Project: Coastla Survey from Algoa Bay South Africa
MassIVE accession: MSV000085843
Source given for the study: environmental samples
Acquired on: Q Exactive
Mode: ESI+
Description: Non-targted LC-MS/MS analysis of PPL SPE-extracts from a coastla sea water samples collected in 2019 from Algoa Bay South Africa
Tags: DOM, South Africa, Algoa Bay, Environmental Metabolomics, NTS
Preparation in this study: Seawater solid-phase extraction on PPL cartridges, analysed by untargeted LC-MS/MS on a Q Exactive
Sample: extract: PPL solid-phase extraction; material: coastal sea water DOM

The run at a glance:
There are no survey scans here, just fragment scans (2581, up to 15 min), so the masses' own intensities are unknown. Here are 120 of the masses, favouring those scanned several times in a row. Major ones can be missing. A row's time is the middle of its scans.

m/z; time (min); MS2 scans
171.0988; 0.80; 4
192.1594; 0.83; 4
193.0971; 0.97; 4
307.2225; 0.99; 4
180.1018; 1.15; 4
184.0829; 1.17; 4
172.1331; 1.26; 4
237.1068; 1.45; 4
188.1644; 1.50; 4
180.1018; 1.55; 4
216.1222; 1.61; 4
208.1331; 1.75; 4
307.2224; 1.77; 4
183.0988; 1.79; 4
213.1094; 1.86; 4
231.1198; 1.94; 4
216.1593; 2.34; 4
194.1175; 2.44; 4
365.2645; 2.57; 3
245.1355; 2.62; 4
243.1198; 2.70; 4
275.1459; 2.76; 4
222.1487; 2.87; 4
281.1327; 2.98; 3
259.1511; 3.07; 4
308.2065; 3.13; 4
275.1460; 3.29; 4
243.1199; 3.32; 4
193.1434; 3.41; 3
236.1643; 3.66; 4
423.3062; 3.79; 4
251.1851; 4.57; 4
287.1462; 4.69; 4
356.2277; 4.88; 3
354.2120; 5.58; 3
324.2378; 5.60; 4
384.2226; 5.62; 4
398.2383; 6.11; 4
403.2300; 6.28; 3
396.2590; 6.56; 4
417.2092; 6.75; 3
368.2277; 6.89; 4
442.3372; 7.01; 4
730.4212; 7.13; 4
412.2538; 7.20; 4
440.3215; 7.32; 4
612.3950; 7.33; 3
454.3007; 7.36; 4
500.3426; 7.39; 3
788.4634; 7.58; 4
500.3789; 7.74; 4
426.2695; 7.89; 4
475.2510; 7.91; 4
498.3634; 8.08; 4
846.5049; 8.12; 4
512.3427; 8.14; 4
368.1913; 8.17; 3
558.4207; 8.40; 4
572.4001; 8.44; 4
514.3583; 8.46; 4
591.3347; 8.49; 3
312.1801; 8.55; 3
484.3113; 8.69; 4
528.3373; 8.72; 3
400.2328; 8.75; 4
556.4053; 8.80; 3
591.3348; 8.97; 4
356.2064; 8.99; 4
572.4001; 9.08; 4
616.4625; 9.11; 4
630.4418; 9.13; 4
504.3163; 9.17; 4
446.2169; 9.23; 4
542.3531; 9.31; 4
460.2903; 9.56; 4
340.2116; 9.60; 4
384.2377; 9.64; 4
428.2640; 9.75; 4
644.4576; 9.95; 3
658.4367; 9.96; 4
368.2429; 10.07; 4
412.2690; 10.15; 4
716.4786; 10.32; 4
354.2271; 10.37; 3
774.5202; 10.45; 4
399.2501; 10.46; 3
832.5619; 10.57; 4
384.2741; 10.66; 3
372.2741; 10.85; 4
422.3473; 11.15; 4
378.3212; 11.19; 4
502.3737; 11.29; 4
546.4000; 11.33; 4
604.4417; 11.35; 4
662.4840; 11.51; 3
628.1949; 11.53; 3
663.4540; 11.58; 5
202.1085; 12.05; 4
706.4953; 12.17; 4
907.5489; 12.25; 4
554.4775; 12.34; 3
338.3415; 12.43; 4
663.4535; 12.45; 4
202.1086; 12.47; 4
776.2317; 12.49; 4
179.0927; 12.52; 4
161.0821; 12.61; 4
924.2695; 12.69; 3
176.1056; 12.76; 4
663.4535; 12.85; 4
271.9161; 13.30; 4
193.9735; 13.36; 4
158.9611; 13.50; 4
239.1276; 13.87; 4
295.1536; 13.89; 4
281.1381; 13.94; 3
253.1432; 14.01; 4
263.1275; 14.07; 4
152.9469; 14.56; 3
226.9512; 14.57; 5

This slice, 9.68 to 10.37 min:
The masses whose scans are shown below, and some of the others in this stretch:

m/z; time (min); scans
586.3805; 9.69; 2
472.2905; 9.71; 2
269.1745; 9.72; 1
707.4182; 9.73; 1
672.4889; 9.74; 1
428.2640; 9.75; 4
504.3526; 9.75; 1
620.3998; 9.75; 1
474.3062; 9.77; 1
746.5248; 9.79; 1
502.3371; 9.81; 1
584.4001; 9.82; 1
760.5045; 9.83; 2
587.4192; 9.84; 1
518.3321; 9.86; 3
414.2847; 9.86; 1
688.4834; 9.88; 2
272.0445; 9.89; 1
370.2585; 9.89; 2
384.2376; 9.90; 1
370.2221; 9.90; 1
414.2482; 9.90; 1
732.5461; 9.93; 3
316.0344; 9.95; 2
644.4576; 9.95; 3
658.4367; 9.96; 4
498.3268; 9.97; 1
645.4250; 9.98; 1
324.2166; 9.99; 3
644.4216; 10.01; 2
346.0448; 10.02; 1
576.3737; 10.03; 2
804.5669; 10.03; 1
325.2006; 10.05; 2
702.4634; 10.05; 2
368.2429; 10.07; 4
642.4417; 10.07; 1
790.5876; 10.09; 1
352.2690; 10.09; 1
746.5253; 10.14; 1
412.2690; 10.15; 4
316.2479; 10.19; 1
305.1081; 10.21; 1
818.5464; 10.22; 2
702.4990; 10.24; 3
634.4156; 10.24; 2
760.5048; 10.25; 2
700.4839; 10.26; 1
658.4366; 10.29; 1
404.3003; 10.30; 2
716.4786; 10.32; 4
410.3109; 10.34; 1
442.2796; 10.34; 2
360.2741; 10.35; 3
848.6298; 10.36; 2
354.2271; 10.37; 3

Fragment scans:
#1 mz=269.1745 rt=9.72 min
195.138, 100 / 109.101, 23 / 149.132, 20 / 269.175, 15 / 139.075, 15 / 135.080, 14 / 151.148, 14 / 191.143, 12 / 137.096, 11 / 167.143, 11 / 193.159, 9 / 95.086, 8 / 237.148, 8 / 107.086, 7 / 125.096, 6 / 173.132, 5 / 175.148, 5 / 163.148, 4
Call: The ion is C15H25O4+. (p = 1.00).
Peaks: 95.086: C7H11+ | 107.086: C8H11+ | 109.101: C8H13+ | 125.096: C8H13O+ | 135.080: C9H11O+ | 137.096: C9H13O+ | 139.075: C8H11O2+ | 149.132: C11H17+ | 151.148: C11H19+ | 163.148: C12H19+ | 167.143: C11H19O+ | 173.132: C13H17+ | 175.148: C13H19+ | 191.143: C13H19O+ | 193.159: C13H21O+ | 195.138: C12H19O2+ | 237.148: C14H21O3+ | 269.175: precursor

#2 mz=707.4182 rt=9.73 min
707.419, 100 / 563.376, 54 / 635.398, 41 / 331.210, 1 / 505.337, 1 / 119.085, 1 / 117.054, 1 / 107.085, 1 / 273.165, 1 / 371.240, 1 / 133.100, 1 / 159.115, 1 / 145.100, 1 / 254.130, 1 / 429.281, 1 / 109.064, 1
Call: Likely formula C33H64O14 ([M+Na]+, ion C33H64NaO14+). This ion alone may not settle the call. (p = 0.71).
Peaks: 563.376: C27H56NaO10+ | 635.398: C30H60NaO12+ | 707.419: precursor

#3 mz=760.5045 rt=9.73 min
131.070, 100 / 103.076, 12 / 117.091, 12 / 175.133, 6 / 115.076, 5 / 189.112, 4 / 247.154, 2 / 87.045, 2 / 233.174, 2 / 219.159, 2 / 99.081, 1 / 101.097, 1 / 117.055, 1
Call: Likely formula C36H70O15 ([M+NH4]+, ion C36H74NO15+). (p = 0.82).
Peaks: 103.076: C5H11O2+ | 115.076: C6H11O2+ | 117.091: C6H13O2+ | 131.070: C6H11O3+ | 175.133: C9H19O3+ | 189.112: C9H17O4+

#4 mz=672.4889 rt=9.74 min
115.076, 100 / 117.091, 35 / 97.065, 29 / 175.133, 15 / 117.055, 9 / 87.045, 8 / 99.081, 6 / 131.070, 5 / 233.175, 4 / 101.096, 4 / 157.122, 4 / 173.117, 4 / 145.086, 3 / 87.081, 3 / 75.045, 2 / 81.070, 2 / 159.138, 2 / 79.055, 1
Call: Likely formula C33H66O12 ([M+NH4]+, ion C33H70NO12+). (p = 0.85).
Chance of each structure for C33H66O12 [M+NH4]+: CC(O)COC(C)COC(C)COC(C)COC(C)COC(C)COC(C)COC(C)COC(C)COC(C)COCC1CO1 (in silico): 0.13 | not listed: 0.87
Peaks: 87.045: C4H7O2+ | 97.065: C6H9O+ | 99.081: C6H11O+ | 101.096: C6H13O+ | 115.076: C6H11O2+ | 117.055: C5H9O3+ | 117.091: C6H13O2+ | 131.070: C6H11O3+ | 175.133: C9H19O3+ | 233.175: C12H25O4+

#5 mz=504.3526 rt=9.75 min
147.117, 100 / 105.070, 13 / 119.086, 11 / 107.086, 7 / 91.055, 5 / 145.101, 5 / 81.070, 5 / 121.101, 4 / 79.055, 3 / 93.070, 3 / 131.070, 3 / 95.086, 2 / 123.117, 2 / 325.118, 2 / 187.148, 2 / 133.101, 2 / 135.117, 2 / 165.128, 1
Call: Tentative composition C26H50NO8+. (p = 0.58).
Chance of each structure for C26H46O8 [M+NH4]+: C=CC(C)(O)CCC1C(C)(O)CCC2C(C)(C)CC(OC3OC(CO)C(O)C(O)C3O)CC21C: 0.06 | CC(=CCO)CCC1C(C)(O)CCC2C(C)(COC3OC(CO)C(O)C(O)C3O)CCCC12C: 0.06 | C=C1CC(O)C2C(C)(CO)CCCC2(C)C1CCC(C)CCOC1OC(CO)C(O)C(O)C1O: 0.05 | not listed: 0.83
Peaks: 81.070: C6H9+ | 91.055: C7H7+ | 105.070: C8H9+ | 107.086: C8H11+ | 119.086: C9H11+ | 145.101: C11H13+ | 147.117: C11H15+

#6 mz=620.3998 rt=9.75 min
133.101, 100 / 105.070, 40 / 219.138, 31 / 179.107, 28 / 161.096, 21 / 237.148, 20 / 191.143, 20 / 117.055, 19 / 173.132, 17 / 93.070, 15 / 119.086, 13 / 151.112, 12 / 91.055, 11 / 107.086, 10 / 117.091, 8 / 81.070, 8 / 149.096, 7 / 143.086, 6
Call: Likely formula C31H54O11 ([M+NH4]+, ion C31H58NO11+). A better scan would help confirm this. (p = 0.83).
Peaks: 81.070: C6H9+ | 91.055: C7H7+ | 93.070: C7H9+ | 105.070: C8H9+ | 107.086: C8H11+ | 117.055: C5H9O3+ | 117.091: C6H13O2+ | 119.086: C9H11+ | 133.101: C10H13+ | 143.086: C11H11+ | 149.096: C10H13O+ | 151.112: C10H15O+ | 161.096: C11H13O+ | 173.132: C13H17+ | 179.107: C11H15O2+ | 191.143: C13H19O+ | 219.138: C14H19O2+ | 237.148: C14H21O3+

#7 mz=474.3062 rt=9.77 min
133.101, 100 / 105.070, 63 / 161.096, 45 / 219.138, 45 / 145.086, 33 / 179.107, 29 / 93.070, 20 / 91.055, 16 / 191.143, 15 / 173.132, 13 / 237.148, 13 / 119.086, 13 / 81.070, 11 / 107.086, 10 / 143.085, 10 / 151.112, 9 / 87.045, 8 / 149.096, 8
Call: Tentative composition C24H44NO8+. (p = 0.78).
Peaks: 81.070: C6H9+ | 87.045: C4H7O2+ | 91.055: C7H7+ | 93.070: C7H9+ | 105.070: C8H9+ | 107.086: C8H11+ | 119.086: C9H11+ | 133.101: C10H13+ | 143.085: C11H11+ | 145.086: C7H13O3+ | 149.096: C10H13O+ | 151.112: C10H15O+ | 161.096: C11H13O+ | 173.132: C13H17+ | 179.107: C11H15O2+ | 191.143: C13H19O+ | 219.138: C14H19O2+ | 237.148: C14H21O3+

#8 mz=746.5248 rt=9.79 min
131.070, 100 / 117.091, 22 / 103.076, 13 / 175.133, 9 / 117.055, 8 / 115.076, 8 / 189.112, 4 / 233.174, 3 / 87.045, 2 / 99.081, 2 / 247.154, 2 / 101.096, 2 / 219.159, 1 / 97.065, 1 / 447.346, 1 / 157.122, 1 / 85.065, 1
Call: Likely formula C36H72O14 ([M+NH4]+, ion C36H76NO14+). (p = 0.74).
Chance of each structure for C36H72O14 [M+NH4]+: CC(O)COC(C)COC(C)COC(C)COC(C)COC(C)COC(C)COC(C)COC(C)COC(C)COC(C)COC(C)C(=O)O (in silico): 0.10 | CC(O)COC(C)COC(C)COC(C)COC(C)COC(C)COC(C)COC(C)COC(C)COC(C)COC(C)COCCC(=O)O: 0.05 | not listed: 0.85
Peaks: 103.076: C5H11O2+ | 115.076: C6H11O2+ | 117.055: C5H9O3+ | 117.091: C6H13O2+ | 131.070: C6H11O3+ | 175.133: C9H19O3+ | 189.112: C9H17O4+

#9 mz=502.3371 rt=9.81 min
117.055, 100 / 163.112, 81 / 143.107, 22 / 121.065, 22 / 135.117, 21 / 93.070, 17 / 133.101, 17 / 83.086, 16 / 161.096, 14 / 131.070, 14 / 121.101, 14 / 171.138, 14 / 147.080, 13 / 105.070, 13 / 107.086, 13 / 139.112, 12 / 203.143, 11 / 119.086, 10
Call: Likely formula C26H44O8 ([M+NH4]+, ion C26H48NO8+). (p = 0.85).
Peaks: 83.086: C6H11+ | 93.070: C7H9+ | 105.070: C8H9+ | 107.086: C8H11+ | 117.055: C5H9O3+ | 119.086: C9H11+ | 121.065: C8H9O+ | 121.101: C9H13+ | 131.070: C6H11O3+ | 133.101: C10H13+ | 135.117: C10H15+ | 139.112: C9H15O+ | 143.107: C8H15O2+ | 147.080: C10H11O+ | 161.096: C11H13O+ | 163.112: C11H15O+ | 171.138: C10H19O2+ | 203.143: C14H19O+

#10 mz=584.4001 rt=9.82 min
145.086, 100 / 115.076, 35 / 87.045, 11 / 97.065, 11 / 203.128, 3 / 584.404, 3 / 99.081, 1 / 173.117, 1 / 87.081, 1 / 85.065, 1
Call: Tentative composition C28H58NO11+. (p = 0.51).
Peaks: 87.045: C4H7O2+ | 97.065: C6H9O+ | 115.076: C6H11O2+ | 145.086: C7H13O3+ | 584.404: precursor

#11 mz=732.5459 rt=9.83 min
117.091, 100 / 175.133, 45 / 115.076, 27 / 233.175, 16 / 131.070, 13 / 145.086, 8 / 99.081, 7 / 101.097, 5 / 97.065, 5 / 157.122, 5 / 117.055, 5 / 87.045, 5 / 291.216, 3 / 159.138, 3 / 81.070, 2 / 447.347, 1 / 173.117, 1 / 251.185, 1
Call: Likely PPG (12), CC(O)COC(C)COC(C)COC(C)COC(C)COC(C)COC(C)COC(C)COC(C)COC(C)COC(C)COC(C)CO (C36H74O13, [M+NH4]+). (p = 0.89).
Chance of each structure for C36H74O13 [M+NH4]+: PPG (12), CC(O)COC(C)COC(C)COC(C)COC(C)COC(C)COC(C)COC(C)COC(C)COC(C)COC(C)COC(C)CO: 0.89 | not listed: 0.11
Peaks: 87.045: C4H7O2+ | 97.065: C6H9O+ | 99.081: C6H11O+ | 101.097: C6H13O+ | 115.076: C6H11O2+ | 117.055: C5H9O3+ | 117.091: C6H13O2+ | 131.070: C6H11O3+ | 145.086: C7H13O3+ | 157.122: C9H17O2+ | 175.133: C9H19O3+ | 233.175: C12H25O4+

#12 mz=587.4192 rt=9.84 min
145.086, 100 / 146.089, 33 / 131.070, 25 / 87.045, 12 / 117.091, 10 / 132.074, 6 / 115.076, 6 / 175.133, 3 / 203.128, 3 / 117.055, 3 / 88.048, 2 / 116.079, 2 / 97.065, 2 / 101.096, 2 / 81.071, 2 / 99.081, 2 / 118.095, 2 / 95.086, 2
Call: Tentative composition C28H60NO11+. The selected precursor is its M+1 isotope peak. (p = 0.62)

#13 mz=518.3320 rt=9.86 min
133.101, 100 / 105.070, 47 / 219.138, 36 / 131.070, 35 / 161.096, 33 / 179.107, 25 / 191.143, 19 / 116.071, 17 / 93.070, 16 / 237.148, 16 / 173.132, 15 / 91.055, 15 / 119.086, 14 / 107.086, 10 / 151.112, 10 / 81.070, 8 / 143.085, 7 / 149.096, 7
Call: Likely formula C26H44O9 ([M+NH4]+, ion C26H48NO9+). (p = 0.87).
Peaks: 81.070: C6H9+ | 91.055: C7H7+ | 93.070: C7H9+ | 105.070: C8H9+ | 107.086: C8H11+ | 119.086: C9H11+ | 131.070: C6H11O3+ | 133.101: C10H13+ | 143.085: C11H11+ | 149.096: C10H13O+ | 151.112: C10H15O+ | 161.096: C11H13O+ | 173.132: C13H17+ | 179.107: C11H15O2+ | 191.143: C13H19O+ | 219.138: C14H19O2+ | 237.148: C14H21O3+

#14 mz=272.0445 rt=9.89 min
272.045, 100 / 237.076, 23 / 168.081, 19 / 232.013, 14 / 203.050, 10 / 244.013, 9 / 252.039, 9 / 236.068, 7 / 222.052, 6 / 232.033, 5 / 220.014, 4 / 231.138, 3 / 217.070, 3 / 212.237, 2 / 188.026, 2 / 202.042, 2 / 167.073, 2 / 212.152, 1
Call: Likely formula C13H9ClF3N ([M+H]+, ion C13H10ClF3N+). (p = 0.87).
Peaks: 168.081: C12H10N+ | 188.026: C11H7ClN+ | 202.042: C12H9ClN+ | 203.050: C12H10ClN+• | 220.014: C9H6ClF3N+ | 222.052: C12H7F3N+ | 232.013: C10H6ClF3N+ | 236.068: C13H9F3N+ | 237.076: C13H10F3N+• | 244.013: C11H6ClF3N+ | 252.039: C13H9ClF2N+ | 272.045: precursor

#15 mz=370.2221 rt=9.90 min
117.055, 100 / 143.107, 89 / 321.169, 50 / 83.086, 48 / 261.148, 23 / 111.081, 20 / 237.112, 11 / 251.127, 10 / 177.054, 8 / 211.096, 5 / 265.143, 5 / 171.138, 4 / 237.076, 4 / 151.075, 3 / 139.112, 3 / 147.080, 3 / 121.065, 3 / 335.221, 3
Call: Likely formula C19H28O6 ([M+NH4]+, ion C19H32NO6+). (p = 0.99).
Peaks: 83.086: C6H11+ | 111.081: C7H11O+ | 117.055: C5H9O3+ | 143.107: C8H15O2+ | 171.138: C10H19O2+ | 177.054: C10H9O3+ | 211.096: C11H15O4+ | 237.112: C13H17O4+ | 251.127: C14H19O4+ | 261.148: C16H21O3+ | 265.143: C15H21O4+ | 321.169: C18H25O5+

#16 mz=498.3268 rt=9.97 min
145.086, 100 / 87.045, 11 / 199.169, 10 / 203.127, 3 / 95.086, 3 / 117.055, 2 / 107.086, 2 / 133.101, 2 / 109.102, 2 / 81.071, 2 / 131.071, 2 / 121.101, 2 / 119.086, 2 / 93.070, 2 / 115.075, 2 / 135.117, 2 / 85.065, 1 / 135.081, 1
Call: Likely formula C23H44O10 ([M+NH4]+, ion C23H48NO10+). (p = 0.81).
Peaks: 87.045: C4H7O2+ | 145.086: C7H13O3+ | 199.169: C12H23O2+

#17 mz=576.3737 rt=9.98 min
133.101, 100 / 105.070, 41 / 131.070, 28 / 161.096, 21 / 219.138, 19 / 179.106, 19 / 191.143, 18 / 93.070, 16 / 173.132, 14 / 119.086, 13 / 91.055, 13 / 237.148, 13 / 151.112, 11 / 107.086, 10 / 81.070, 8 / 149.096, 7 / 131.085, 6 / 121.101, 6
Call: Tentative composition C29H54NO10+. The call may need more than this one scan. (p = 0.68).
Peaks: 81.070: C6H9+ | 91.055: C7H7+ | 93.070: C7H9+ | 105.070: C8H9+ | 107.086: C8H11+ | 119.086: C9H11+ | 121.101: C9H13+ | 131.070: C6H11O3+ | 131.085: C10H11+ | 133.101: C10H13+ | 149.096: C10H13O+ | 151.112: C10H15O+ | 161.096: C11H13O+ | 173.132: C13H17+ | 179.106: C11H15O2+ | 191.143: C13H19O+ | 219.138: C14H19O2+ | 237.148: C14H21O3+

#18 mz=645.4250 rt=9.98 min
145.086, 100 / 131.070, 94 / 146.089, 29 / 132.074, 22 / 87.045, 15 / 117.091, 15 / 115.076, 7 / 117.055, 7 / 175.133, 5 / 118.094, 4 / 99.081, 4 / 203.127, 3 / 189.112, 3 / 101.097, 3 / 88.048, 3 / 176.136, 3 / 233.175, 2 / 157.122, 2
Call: Likely formula C30H58O13 ([M+NH4]+, ion C30H62NO13+). The selected precursor is its M+1 isotope peak. (p = 0.87)

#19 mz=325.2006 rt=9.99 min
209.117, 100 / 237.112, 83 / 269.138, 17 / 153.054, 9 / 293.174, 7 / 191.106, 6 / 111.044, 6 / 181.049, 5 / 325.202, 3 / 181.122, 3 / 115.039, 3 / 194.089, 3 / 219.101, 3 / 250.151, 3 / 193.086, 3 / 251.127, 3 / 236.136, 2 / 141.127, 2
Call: Likely formula C18H28O5 ([M+H]+, ion C18H29O5+). (p = 0.84).
Peaks: 111.044: C6H7O2+ | 153.054: C8H9O3+ | 181.049: C9H9O4+ | 191.106: C12H15O2+ | 209.117: C12H17O3+ | 237.112: C13H17O4+ | 269.138: C14H21O5+ | 293.174: C17H25O4+ | 325.202: precursor

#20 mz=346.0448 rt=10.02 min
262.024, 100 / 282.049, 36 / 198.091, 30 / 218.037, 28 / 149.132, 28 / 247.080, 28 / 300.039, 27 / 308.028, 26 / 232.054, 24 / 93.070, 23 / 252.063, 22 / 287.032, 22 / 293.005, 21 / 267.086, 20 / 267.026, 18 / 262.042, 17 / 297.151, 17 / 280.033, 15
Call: Tentatively COc1cc(Cl)cc2c1NC(=O)OC2(C#CC1CC1)C(F)(F)F or a related isomer (C15H11ClF3NO3, [M+H]+). (p = 0.50).
Peaks: 198.091: C13H12NO+ | 218.037: C12H9ClNO+ | 247.080: C14H11F2NO+• | 252.063: C13H9F3NO+ | 267.086: C14H12F3NO+• | 280.033: C14H9ClF2NO+ | 282.049: C14H11ClF2NO+ | 287.032: C13H9ClF3NO+• | 300.039: C14H10ClF3NO+ | 308.028: C15H9ClF2NO2+

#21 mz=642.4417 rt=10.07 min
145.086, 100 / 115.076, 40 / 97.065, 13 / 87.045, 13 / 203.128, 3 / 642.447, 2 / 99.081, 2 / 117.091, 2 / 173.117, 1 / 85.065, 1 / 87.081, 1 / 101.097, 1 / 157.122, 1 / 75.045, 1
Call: Formula candidates: C31H64NO12+ 0.64. The first would be C31H60O12 as [M+NH4]+. If C31H64NO12+: assigned product ions: 145.086 C7H13O3+, 115.076 C6H11O2+, 97.065 C6H9O+, 87.045 C4H7O2+.

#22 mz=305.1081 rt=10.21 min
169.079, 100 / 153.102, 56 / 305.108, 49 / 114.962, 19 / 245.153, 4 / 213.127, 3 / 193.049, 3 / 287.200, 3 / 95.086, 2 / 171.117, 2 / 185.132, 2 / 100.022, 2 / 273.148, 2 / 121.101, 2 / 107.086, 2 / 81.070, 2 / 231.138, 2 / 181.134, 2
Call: Likely diazinon, CCOP(=S)(OCC)Oc1cc(C)nc(C(C)C)n1 (C12H21N2O3PS, [M+H]+). (p = 0.90).
Chance of each structure for C12H21N2O3PS [M+H]+: diazinon, CCOP(=S)(OCC)Oc1cc(C)nc(C(C)C)n1: 0.90 | not listed: 0.10
Peaks: 114.962: H4O3PS+ | 169.079: C8H13N2S+ | 305.108: precursor

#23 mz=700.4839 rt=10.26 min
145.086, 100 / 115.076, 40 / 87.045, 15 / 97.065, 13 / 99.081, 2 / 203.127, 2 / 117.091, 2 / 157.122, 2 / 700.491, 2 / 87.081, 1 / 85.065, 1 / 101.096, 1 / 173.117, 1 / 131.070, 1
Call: Formula candidates: C34H70NO13+ 0.72. The first would be C34H66O13 as [M+NH4]+. If C34H70NO13+: assigned ions: 145.086 C7H13O3+, 115.076 C6H11O2+, 97.065 C6H9O+, 87.045 C4H7O2+.

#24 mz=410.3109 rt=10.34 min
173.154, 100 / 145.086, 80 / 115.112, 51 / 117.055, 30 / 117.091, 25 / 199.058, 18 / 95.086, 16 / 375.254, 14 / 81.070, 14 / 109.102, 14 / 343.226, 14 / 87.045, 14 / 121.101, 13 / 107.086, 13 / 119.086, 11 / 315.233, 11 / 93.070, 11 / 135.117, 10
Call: Formula candidates: C20H44NO7+ 0.64. The first would be C20H40O7 as [M+NH4]+. If C20H44NO7+: peaks explained: 173.154 C10H21O2+, 145.086 C7H13O3+, 135.117 C10H15+, 121.101 C9H13+, 119.086 C9H11+, 117.091 C6H13O2+, 117.055 C5H9O3+, 115.112 C7H15O+, 109.102 C8H13+, 107.086 C8H11+, 95.086 C7H11+, 93.070 C7H9+, 87.045 C4H7O2+, 81.070 C6H9+.

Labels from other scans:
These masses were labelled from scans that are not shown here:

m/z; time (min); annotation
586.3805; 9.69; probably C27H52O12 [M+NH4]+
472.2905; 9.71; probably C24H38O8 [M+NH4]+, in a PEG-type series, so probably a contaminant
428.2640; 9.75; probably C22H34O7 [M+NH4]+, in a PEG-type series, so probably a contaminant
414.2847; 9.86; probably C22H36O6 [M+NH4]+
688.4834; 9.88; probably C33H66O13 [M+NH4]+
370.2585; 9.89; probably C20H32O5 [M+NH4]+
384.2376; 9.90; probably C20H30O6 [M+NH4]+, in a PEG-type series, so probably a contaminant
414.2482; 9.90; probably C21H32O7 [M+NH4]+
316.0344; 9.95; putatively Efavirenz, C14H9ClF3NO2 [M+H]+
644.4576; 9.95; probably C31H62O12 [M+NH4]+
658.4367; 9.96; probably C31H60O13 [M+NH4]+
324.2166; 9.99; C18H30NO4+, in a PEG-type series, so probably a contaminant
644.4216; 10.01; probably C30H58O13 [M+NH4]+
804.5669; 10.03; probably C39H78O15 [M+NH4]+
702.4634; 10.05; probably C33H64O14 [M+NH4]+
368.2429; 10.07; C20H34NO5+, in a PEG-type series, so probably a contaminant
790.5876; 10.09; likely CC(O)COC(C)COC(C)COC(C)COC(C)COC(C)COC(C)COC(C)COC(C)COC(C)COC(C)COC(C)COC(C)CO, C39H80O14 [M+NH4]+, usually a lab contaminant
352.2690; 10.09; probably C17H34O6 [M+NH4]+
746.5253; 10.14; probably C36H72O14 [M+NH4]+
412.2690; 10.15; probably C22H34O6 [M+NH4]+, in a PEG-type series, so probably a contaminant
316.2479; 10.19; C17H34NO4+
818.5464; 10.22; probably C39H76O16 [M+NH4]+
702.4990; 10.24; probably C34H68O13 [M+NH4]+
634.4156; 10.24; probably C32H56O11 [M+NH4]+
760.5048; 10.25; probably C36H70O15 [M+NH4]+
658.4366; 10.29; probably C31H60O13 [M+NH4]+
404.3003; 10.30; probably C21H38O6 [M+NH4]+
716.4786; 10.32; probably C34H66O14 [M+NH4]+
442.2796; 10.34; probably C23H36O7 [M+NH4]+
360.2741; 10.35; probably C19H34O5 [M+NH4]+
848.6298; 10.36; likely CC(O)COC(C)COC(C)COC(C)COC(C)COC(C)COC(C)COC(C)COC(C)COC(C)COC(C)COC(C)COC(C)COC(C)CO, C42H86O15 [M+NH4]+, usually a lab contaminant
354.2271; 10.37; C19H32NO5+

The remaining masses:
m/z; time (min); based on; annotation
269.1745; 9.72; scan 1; C15H25O4+
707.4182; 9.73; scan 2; probably C33H64O14 [M+Na]+
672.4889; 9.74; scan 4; probably C33H66O12 [M+NH4]+
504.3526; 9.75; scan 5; tentatively C26H50NO8+
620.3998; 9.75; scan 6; probably C31H54O11 [M+NH4]+
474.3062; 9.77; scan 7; tentatively C24H44NO8+
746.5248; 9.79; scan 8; probably C36H72O14 [M+NH4]+
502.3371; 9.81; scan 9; probably C26H44O8 [M+NH4]+
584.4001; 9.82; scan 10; tentatively C28H58NO11+
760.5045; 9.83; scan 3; probably C36H70O15 [M+NH4]+
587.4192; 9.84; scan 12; perhaps an isotope peak of C28H60NO11+
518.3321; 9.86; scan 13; probably C26H44O9 [M+NH4]+
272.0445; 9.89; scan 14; probably C13H9ClF3N [M+H]+
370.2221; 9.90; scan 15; probably C19H28O6 [M+NH4]+
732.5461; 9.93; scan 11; likely PPG (12), C36H74O13 [M+NH4]+, usually a lab contaminant
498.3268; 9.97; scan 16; probably C23H44O10 [M+NH4]+
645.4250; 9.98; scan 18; perhaps an isotope peak of C30H62NO13+
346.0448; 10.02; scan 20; tentatively COc1cc(Cl)cc2c1NC(=O)OC2(C#CC1CC1)C(F)(F)F or an isomer, C15H11ClF3NO3 [M+H]+
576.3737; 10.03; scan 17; tentatively C29H54NO10+
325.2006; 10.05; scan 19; probably C18H28O5 [M+H]+
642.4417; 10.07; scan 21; unknown
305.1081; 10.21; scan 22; likely diazinon, C12H21N2O3PS [M+H]+
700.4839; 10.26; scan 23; unknown
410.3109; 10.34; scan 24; unknown